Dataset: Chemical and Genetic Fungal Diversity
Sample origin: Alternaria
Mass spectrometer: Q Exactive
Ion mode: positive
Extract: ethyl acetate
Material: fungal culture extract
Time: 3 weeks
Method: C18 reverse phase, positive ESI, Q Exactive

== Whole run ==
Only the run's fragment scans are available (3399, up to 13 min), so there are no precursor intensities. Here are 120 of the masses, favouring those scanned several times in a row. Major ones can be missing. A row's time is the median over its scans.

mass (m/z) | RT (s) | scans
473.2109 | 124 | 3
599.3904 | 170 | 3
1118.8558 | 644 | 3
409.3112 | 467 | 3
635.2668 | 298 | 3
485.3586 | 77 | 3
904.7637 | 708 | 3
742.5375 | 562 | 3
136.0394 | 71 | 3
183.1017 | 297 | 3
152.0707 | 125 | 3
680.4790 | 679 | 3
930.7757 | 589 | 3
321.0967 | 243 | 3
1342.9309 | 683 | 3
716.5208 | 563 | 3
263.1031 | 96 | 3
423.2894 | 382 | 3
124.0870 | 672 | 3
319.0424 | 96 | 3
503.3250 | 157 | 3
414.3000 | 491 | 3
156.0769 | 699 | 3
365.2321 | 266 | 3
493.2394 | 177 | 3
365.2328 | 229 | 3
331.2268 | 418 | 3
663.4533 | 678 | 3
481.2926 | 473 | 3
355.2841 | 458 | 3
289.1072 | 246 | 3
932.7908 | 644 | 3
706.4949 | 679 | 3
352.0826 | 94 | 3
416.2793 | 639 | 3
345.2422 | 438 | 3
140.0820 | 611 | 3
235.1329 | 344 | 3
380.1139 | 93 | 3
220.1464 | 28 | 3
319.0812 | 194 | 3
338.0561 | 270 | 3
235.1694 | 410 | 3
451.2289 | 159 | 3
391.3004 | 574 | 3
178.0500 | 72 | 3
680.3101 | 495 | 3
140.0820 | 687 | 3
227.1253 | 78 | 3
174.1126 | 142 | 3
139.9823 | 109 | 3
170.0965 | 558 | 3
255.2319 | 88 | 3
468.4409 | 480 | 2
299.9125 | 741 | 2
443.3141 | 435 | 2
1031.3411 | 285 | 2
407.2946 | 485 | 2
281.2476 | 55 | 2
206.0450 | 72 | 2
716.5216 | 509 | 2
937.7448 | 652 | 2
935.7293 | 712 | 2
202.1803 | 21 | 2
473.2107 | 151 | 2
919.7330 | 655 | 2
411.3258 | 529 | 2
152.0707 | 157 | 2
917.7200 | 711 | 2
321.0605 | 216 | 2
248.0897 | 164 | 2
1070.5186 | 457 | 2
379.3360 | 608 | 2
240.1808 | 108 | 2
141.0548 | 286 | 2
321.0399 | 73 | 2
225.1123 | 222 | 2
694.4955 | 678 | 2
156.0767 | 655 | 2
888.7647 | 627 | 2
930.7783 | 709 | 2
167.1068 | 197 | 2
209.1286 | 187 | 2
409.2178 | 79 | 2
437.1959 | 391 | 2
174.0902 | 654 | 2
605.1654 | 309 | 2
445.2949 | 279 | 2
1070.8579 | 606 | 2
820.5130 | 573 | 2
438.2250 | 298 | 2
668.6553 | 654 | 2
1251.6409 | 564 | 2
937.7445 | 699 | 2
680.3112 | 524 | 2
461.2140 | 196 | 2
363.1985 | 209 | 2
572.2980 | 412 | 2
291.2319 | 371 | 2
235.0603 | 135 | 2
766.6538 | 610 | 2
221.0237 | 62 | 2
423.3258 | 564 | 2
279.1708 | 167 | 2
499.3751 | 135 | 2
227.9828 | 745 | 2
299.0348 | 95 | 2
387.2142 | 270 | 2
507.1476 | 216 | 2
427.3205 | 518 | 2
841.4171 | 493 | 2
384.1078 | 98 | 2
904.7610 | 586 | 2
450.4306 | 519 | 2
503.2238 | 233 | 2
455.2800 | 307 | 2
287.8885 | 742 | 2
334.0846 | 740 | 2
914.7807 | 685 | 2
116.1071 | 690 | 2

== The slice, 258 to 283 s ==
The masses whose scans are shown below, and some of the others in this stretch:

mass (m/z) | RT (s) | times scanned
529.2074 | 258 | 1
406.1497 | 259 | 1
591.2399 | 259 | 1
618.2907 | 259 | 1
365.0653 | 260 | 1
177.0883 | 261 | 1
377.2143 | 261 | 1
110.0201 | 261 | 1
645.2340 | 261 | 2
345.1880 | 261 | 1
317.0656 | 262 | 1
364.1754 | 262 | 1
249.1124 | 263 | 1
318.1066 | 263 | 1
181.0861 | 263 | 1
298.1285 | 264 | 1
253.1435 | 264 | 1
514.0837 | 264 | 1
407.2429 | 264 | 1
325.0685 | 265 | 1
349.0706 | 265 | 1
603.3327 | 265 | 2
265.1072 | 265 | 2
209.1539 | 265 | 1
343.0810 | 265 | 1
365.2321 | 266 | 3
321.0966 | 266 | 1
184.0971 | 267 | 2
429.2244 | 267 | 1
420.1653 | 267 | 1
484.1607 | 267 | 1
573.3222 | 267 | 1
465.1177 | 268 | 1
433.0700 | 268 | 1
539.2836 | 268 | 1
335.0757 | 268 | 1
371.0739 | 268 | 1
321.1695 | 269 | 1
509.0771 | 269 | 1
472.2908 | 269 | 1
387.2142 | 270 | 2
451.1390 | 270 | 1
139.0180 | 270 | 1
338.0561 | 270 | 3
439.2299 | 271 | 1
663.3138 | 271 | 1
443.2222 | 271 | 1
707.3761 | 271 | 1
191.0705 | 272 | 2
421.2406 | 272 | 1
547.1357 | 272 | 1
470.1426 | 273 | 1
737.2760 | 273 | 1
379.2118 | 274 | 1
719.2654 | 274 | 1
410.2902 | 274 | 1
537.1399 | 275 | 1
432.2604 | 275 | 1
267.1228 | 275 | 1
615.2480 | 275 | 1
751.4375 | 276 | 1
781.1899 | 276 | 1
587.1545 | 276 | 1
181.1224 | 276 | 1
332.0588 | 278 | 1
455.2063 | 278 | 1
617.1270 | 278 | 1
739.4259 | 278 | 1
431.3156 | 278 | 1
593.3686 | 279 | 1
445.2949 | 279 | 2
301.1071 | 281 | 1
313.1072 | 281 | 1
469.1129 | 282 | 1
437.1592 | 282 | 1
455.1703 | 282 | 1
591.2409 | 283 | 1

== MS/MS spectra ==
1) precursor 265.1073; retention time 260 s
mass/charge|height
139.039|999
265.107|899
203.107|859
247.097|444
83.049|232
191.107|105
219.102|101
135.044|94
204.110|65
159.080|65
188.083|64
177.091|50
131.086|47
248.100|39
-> Assigned product ions: 247.097 C14H15O4+, 203.107 C13H15O2+, 139.039 C7H7O3+. The ion is C14H17O5+.

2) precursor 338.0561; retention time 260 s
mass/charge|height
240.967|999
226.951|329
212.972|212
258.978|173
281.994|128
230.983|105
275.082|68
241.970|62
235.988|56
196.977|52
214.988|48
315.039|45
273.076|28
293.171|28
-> Likely inorganic or metal-containing ion.

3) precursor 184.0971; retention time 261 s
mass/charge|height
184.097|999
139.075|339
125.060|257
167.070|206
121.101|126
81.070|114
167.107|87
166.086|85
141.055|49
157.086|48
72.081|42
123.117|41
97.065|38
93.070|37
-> Peaks explained: 167.070 C9H11O3+, 166.086 C9H12NO2+, 141.055 C7H9O3+, 139.075 C8H11O2+, 125.060 C7H9O2+, 81.070 C6H9+. Likely formula C9H13NO3 ([M+H]+, ion C9H14NO3+).
Possible structures for C9H13NO3 [M+H]+ (probability):
0.20 3-Aipta, CC(=O)C1=C(O)C(C(C)C)NC1=O
0.80 none of these

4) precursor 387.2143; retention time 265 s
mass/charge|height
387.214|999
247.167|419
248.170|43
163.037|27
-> Fragments: 247.167 C14H24NaO2+, 163.037 C7H8NaO3+. Likely formula C21H32O5 ([M+Na]+, ion C21H32NaO5+).
Possible structures for C21H32O5 [M+Na]+ (probability):
0.22 Talarolutin B, CC1CC(=O)C2=C(O1)OC1(C)CCC3C(C)(C)C(O)CC(O)C3(C)C1C2
0.11 Tricycloalternarene 6a, CC(CCC(O)C(C)(C)O)C1=CCC2(C)OC3=C(CC12)C(=O)CCC3O
0.11 Tricycloalternarene E, CC(CO)CCCC(C)C1=CCC2(C)OC3=C(CC12O)C(=O)C(O)CC3
0.08 Tricycloalternarene 6b, CC(CCC(O)C(C)(C)O)C1=CCC2(C)OC3=C(CC12)C(=O)C(O)CC3
0.48 none of these

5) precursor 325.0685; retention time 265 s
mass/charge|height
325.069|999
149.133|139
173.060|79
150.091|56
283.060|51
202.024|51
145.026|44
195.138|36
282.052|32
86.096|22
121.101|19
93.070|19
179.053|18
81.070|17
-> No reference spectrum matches. No formula scored well. By mass alone: 150.091 C9H12NO+, 121.101 C9H13+, 93.070 C7H9+, 86.096 C5H12N+, 81.070 C6H9+.

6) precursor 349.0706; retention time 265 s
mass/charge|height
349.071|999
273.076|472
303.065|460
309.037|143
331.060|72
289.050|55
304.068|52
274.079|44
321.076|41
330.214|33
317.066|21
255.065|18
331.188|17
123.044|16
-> Peaks explained: 331.060 C20H11O5+, 321.076 C19H13O5+, 303.065 C19H11O4+. Likely formula C20H12O6 ([M+H]+, ion C20H13O6+).

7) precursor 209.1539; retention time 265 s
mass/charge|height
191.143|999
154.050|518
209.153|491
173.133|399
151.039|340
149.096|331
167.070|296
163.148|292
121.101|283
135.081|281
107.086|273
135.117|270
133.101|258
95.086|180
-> Peaks explained: 191.143 C13H19O+, 173.133 C13H17+, 163.148 C12H19+, 149.096 C10H13O+. Likely formula C13H20O2 ([M+H]+, ion C13H21O2+).
Possible structures for C13H20O2 [M+H]+ (probability):
0.14 CC(=O)C=CC12OC1(C)CCCC2(C)C
0.86 none of these

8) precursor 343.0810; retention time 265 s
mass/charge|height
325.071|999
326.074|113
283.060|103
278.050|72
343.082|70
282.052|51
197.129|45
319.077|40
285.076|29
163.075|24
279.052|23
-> Fragments: 325.071 C18H13O6+, 283.060 C16H11O5+. The ion is C18H15O7+.

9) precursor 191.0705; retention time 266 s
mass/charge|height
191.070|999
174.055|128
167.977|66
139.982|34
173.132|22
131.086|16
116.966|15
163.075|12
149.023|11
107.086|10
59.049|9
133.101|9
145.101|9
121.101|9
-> Best ion formula, uncertain: C11H11O3+. May be an in-source fragment.

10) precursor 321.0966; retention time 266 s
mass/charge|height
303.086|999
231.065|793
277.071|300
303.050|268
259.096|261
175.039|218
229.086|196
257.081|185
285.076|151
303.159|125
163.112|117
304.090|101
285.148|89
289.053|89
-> Assigned ions: 303.086 C16H15O6+, 277.071 C14H13O6+, 259.096 C15H15O4+, 231.065 C13H11O4+. Likely formula C16H16O7 ([M+H]+, ion C16H17O7+).

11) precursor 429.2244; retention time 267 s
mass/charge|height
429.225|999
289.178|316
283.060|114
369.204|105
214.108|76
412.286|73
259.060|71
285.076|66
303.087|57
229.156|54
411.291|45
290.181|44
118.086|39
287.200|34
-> Assigned product ions: 369.204 C21H30NaO4+, 289.178 C16H26NaO3+, 287.200 C19H27O2+, 229.156 C14H22NaO+. Best ion formula, uncertain: C23H34NaO6+.

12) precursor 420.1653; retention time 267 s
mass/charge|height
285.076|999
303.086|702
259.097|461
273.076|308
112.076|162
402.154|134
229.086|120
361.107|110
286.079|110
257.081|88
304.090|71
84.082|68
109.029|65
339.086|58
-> Assigned ions: 303.086 C16H15O6+, 285.076 C16H13O5+, 259.097 C15H15O4+. Likely formula C21H25NO8 ([M+H]+, ion C21H26NO8+). Class: Benzene and substituted derivatives.
Possible structures for C21H25NO8 [M+H]+ (probability):
0.16 COc1cc(O)c(Oc2cc(C)cc(O)c2C(=O)NC(C(=O)O)C(C)C)c(CO)c1 (in silico)
0.84 none of these

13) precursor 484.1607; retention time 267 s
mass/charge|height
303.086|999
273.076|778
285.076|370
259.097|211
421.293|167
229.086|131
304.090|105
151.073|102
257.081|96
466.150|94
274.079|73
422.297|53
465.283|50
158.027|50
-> Assigned ions: 303.086 C16H15O6+, 285.076 C16H13O5+, 273.076 C15H13O5+. The ion is C25H26NO9+.

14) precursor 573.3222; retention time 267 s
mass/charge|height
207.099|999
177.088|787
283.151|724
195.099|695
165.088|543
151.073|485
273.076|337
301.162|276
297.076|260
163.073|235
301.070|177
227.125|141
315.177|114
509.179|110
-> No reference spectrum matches. Tentative formulas, best first: C31H50NaO6S+ 0.08.

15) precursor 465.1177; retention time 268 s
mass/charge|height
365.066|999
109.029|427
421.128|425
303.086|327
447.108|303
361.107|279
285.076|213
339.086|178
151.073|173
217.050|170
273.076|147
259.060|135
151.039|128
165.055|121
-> Assigned ions: 421.128 C24H21O7+, 365.066 C20H13O7+, 109.029 C6H5O2+. Likely formula C25H20O9 ([M+H]+, ion C25H21O9+).

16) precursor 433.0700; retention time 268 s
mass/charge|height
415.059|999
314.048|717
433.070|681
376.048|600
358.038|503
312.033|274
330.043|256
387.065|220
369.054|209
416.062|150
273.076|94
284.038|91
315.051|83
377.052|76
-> Reads as iron adduct ion (FeC18H21N2O7+).

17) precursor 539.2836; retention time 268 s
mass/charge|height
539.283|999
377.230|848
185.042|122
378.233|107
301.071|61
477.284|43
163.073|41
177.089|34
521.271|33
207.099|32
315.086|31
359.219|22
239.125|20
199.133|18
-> Peaks explained: 377.230 C20H34NaO5+, 185.042 C6H10NaO5+. Likely formula C26H44O10 ([M+Na]+, ion C26H44NaO10+).
Possible structures for C26H44O10 [M+Na]+ (probability):
0.11 CC(O)(CC(=O)O)CC(=O)OCC1=CC(O)C2(C)CCC(C(C)(C)O)C2CC(O)C(C)(O)C(O)CC1 (in silico)
0.89 none of these

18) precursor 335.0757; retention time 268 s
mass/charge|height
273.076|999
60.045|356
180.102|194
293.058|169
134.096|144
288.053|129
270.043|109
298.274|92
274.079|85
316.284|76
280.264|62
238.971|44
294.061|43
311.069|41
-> The ion is C16H15O8+. This scan alone may not settle the call.

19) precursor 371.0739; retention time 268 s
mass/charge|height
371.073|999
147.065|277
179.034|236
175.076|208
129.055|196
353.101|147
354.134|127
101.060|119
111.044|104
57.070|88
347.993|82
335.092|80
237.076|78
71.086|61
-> Assigned product ions: 179.034 C9H7O4+, 175.076 C11H11O2+, 147.065 C6H11O4+. Best ion formula, uncertain: C17H16NaO8+.

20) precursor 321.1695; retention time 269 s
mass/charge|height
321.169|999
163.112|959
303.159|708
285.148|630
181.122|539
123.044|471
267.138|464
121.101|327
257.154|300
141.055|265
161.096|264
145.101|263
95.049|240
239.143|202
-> Peaks explained: 303.159 C18H23O4+, 163.112 C11H15O+. Likely formula C18H24O5 ([M+H]+, ion C18H25O5+).
Possible structures for C18H24O5 [M+H]+ (probability):
0.04 CC12CCC3C(CCC4(O)C(O)C(=O)C=CC34O)C1CCC2=O
0.03 Tricycloalternarene L, CC(CCC(=O)O)C1=CCC2(C)OC3=C(CC12)C(=O)CCC3O
0.03 Tricycloalternarene a, CC(CCC(=O)O)C1=CCC2(C)OC3=C(CC12)C(=O)C(O)CC3
0.90 none of these

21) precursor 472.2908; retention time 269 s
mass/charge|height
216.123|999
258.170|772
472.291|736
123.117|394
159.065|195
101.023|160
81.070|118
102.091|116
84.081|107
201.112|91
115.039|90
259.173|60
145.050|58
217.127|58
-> Best ion formula, uncertain: C24H42NO8+. This scan alone may not settle the call.

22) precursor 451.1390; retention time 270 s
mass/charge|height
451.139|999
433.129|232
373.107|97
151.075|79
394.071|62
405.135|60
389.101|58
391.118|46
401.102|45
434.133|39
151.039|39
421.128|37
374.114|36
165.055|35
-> Fragments: 433.129 C25H21O7+, 373.107 C23H17O5+, 151.075 C9H11O2+. Best ion formula, uncertain: C25H23O8+.

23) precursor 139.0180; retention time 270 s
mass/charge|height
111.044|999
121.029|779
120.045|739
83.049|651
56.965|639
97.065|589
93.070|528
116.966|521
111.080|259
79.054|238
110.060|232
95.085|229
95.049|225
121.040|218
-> Reads as calcium adduct ion (CaC4H7N2O+). This scan alone may not settle the call.

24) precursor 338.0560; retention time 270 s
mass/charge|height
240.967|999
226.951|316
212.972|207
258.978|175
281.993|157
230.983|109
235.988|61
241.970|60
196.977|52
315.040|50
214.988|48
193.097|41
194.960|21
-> Likely inorganic or metal-containing ion.

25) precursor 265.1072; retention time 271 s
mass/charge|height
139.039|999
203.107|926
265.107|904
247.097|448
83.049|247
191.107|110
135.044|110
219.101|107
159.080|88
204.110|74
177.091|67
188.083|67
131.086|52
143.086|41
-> Assigned ions: 247.097 C14H15O4+, 203.107 C13H15O2+, 191.107 C12H15O2+, 139.039 C7H7O3+, 135.044 C8H7O2+, 83.049 C5H7O+. Likely formula C14H16O5 ([M+H]+, ion C14H17O5+).
Possible structures for C14H16O5 [M+H]+ (probability):
0.24 Infectopyrone, COc1cc(C(C)=CC(C)=CC(=O)O)oc(=O)c1C
0.09 COc1cc(C(C)C2OC(=O)C=C2C)oc(=O)c1C
0.67 none of these

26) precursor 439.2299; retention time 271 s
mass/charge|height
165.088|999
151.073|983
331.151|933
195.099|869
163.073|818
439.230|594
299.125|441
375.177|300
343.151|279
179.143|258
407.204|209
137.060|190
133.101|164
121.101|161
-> Peaks explained: 165.088 C8H14NaO2+, 151.073 C7H12NaO2+. Best ion formula, uncertain: C21H36NaO8+.

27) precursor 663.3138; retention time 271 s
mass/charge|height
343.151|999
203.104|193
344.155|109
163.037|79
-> Comes out with scan 20, and together they fit one molecule, C18H24O5, as [M+H]+ there and [2M+Na]+ here. That would make the ion C36H48NaO10+.

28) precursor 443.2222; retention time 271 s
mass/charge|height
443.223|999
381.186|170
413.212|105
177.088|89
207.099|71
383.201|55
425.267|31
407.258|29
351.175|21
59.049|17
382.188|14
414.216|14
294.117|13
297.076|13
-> Assigned ions: 413.212 C15H30N6NaO6+, 383.201 C14H28N6NaO5+, 381.186 C14H26N6NaO5+, 351.175 C13H24N6NaO4+. [M+Na]+ of C16H32N6O7; a weak lead is COCOCN(COC)c1nc(N(COC)COC)nc(N(COC)COC)n1 or something close to it. Class: Organonitrogen compounds.
Possible structures for C16H32N6O7 [M+Na]+ (probability):
0.27 COCOCN(COC)c1nc(N(COC)COC)nc(N(COC)COC)n1
0.12 COCN(COC)c1nc(N(COC)COC)nc(N(COC)COCCO)n1 (in silico)
0.61 none of these

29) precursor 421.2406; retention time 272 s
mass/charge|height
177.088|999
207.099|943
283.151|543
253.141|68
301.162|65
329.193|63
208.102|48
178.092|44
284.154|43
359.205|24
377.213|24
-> Comes out with scan 28, and together they fit one molecule, C16H32N6O7, as [M+Na]+ there and [M+H]+ here. Fragments: 329.193 C13H25N6O4+, 301.162 C11H21N6O4+, 207.099 C8H11N6O+, 177.088 C7H9N6+. [M+H]+ of C16H32N6O7, probably COCOCN(COC)c1nc(N(COC)COC)nc(N(COC)COC)n1. Class: Organonitrogen compounds.
Possible structures for C16H32N6O7 [M+H]+ (probability):
0.76 COCOCN(COC)c1nc(N(COC)COC)nc(N(COC)COC)n1
0.24 none of these

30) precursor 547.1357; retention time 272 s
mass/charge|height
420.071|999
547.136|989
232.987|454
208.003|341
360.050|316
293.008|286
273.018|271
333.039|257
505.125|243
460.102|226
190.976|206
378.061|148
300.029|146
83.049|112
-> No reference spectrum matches. No formula scored well. Mass differences fit C2H2O to 505.125. By mass alone: 83.049 C5H7O+.

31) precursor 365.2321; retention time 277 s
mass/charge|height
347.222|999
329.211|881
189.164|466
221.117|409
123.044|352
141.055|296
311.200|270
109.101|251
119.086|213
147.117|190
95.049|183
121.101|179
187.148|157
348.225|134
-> This mass peaks at the same time as that of scan 4, and together they fit one molecule, C21H32O5, as [M+Na]+ there and [M+H]+ here. That would make the ion C21H33O5+.

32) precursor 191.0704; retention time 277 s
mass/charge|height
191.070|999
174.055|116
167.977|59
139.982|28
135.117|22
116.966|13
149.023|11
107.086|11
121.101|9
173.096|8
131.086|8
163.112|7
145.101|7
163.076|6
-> Reads as calcium adduct ion (CaC5H15N2O3+).

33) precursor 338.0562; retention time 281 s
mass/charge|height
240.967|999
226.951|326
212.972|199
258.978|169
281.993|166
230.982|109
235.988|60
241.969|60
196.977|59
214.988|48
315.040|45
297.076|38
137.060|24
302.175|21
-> Likely inorganic or metal-containing ion.

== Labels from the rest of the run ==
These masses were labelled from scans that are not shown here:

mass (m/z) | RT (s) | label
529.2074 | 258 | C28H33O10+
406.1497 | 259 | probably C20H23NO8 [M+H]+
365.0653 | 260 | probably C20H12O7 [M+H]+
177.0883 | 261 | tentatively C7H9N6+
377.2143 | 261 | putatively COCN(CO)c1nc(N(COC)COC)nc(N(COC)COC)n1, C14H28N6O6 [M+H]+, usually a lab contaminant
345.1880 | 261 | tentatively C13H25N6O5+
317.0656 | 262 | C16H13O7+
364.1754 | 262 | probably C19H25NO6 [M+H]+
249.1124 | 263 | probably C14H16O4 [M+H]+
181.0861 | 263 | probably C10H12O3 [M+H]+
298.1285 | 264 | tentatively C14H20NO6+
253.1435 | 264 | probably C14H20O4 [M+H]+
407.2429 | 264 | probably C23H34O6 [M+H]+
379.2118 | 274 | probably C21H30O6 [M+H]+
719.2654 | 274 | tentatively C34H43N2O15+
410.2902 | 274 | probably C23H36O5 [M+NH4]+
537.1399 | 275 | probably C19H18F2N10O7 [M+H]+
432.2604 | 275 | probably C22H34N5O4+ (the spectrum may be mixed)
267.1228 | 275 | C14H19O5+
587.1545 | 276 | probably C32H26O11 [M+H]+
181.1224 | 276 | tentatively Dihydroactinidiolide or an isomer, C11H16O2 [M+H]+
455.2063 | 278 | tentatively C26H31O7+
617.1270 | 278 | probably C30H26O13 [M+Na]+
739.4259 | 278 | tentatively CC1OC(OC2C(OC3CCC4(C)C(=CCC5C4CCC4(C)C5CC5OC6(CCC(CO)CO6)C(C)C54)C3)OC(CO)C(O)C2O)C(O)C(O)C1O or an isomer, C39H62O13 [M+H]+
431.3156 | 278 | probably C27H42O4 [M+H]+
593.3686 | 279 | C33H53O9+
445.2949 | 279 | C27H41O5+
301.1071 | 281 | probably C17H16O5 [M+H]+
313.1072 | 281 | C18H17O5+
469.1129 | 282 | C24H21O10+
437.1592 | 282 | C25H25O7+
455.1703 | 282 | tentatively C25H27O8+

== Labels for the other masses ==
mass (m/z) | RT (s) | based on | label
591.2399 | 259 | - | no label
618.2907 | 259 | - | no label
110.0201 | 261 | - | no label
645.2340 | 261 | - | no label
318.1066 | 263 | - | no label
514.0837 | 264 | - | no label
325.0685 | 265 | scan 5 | no label
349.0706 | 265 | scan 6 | probably C20H12O6 [M+H]+
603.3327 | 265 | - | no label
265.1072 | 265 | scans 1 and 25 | probably C14H16O5 [M+H]+
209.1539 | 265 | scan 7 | probably C13H20O2 [M+H]+
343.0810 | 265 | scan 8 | C18H15O7+
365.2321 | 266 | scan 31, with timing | probably [M+H]+ of the molecule that gives 387.2142 (C21H32O5)
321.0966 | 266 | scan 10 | probably C16H16O7 [M+H]+
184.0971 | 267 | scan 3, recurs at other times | probably C9H13NO3 [M+H]+ (perhaps background, or a peak's tail)
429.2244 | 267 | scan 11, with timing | probably [M+Na]+ of the molecule that gives 407.2429 (C23H34O6)
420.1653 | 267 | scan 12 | probably C21H25NO8 [M+H]+
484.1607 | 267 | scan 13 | C25H26NO9+
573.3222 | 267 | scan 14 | no label
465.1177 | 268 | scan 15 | probably C25H20O9 [M+H]+
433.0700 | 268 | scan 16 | probably an iron adduct ion
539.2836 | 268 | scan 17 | probably C26H44O10 [M+Na]+
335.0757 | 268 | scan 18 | probably C16H15O8+
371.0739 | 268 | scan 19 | tentatively C17H16NaO8+
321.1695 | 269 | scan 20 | probably C18H24O5 [M+H]+
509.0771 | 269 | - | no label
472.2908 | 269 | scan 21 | tentatively C24H42NO8+
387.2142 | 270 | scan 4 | probably C21H32O5 [M+Na]+
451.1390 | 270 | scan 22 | tentatively C25H23O8+
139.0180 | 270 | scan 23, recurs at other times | probably a calcium adduct ion (perhaps background, or a peak's tail)
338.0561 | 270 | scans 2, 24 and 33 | probably an inorganic or metal-containing ion
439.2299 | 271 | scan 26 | tentatively C21H36NaO8+
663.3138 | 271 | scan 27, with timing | probably [2M+Na]+ of the molecule that gives 321.1695 (C18H24O5)
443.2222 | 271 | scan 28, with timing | probably [M+Na]+ of the molecule that gives 421.2406 (likely COCOCN(COC)c1nc(N(COC)COC)nc(N(COC)COC)n1), usually a lab contaminant
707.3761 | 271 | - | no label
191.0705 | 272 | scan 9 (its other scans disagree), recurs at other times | tentatively C11H11O3+ (perhaps background, or a peak's tail)
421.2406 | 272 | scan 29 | likely COCOCN(COC)c1nc(N(COC)COC)nc(N(COC)COC)n1, C16H32N6O7 [M+H]+, usually a lab contaminant
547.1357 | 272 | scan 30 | no label
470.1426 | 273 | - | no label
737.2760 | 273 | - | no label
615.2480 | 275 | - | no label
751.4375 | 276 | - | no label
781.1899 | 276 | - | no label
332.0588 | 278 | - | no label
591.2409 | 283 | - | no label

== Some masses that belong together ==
- At 264 s, 2 masses probably come from one molecule, C23H34O6: 407.2429 [M+H]+ and 429.2244 [M+Na]+.
- At 269 s, 2 masses probably come from one molecule, C18H24O5: 321.1695 [M+H]+ and 663.3138 [2M+Na]+.
- At 270 s, 2 masses probably come from one molecule, C21H32O5: 387.2142 [M+Na]+ and 365.2321 [M+H]+.
- At 272 s, 2 masses probably come from one molecule, likely COCOCN(COC)c1nc(N(COC)COC)nc(N(COC)COC)n1 (C16H32N6O7), usually a lab contaminant: 421.2406 [M+H]+ and 443.2222 [M+Na]+.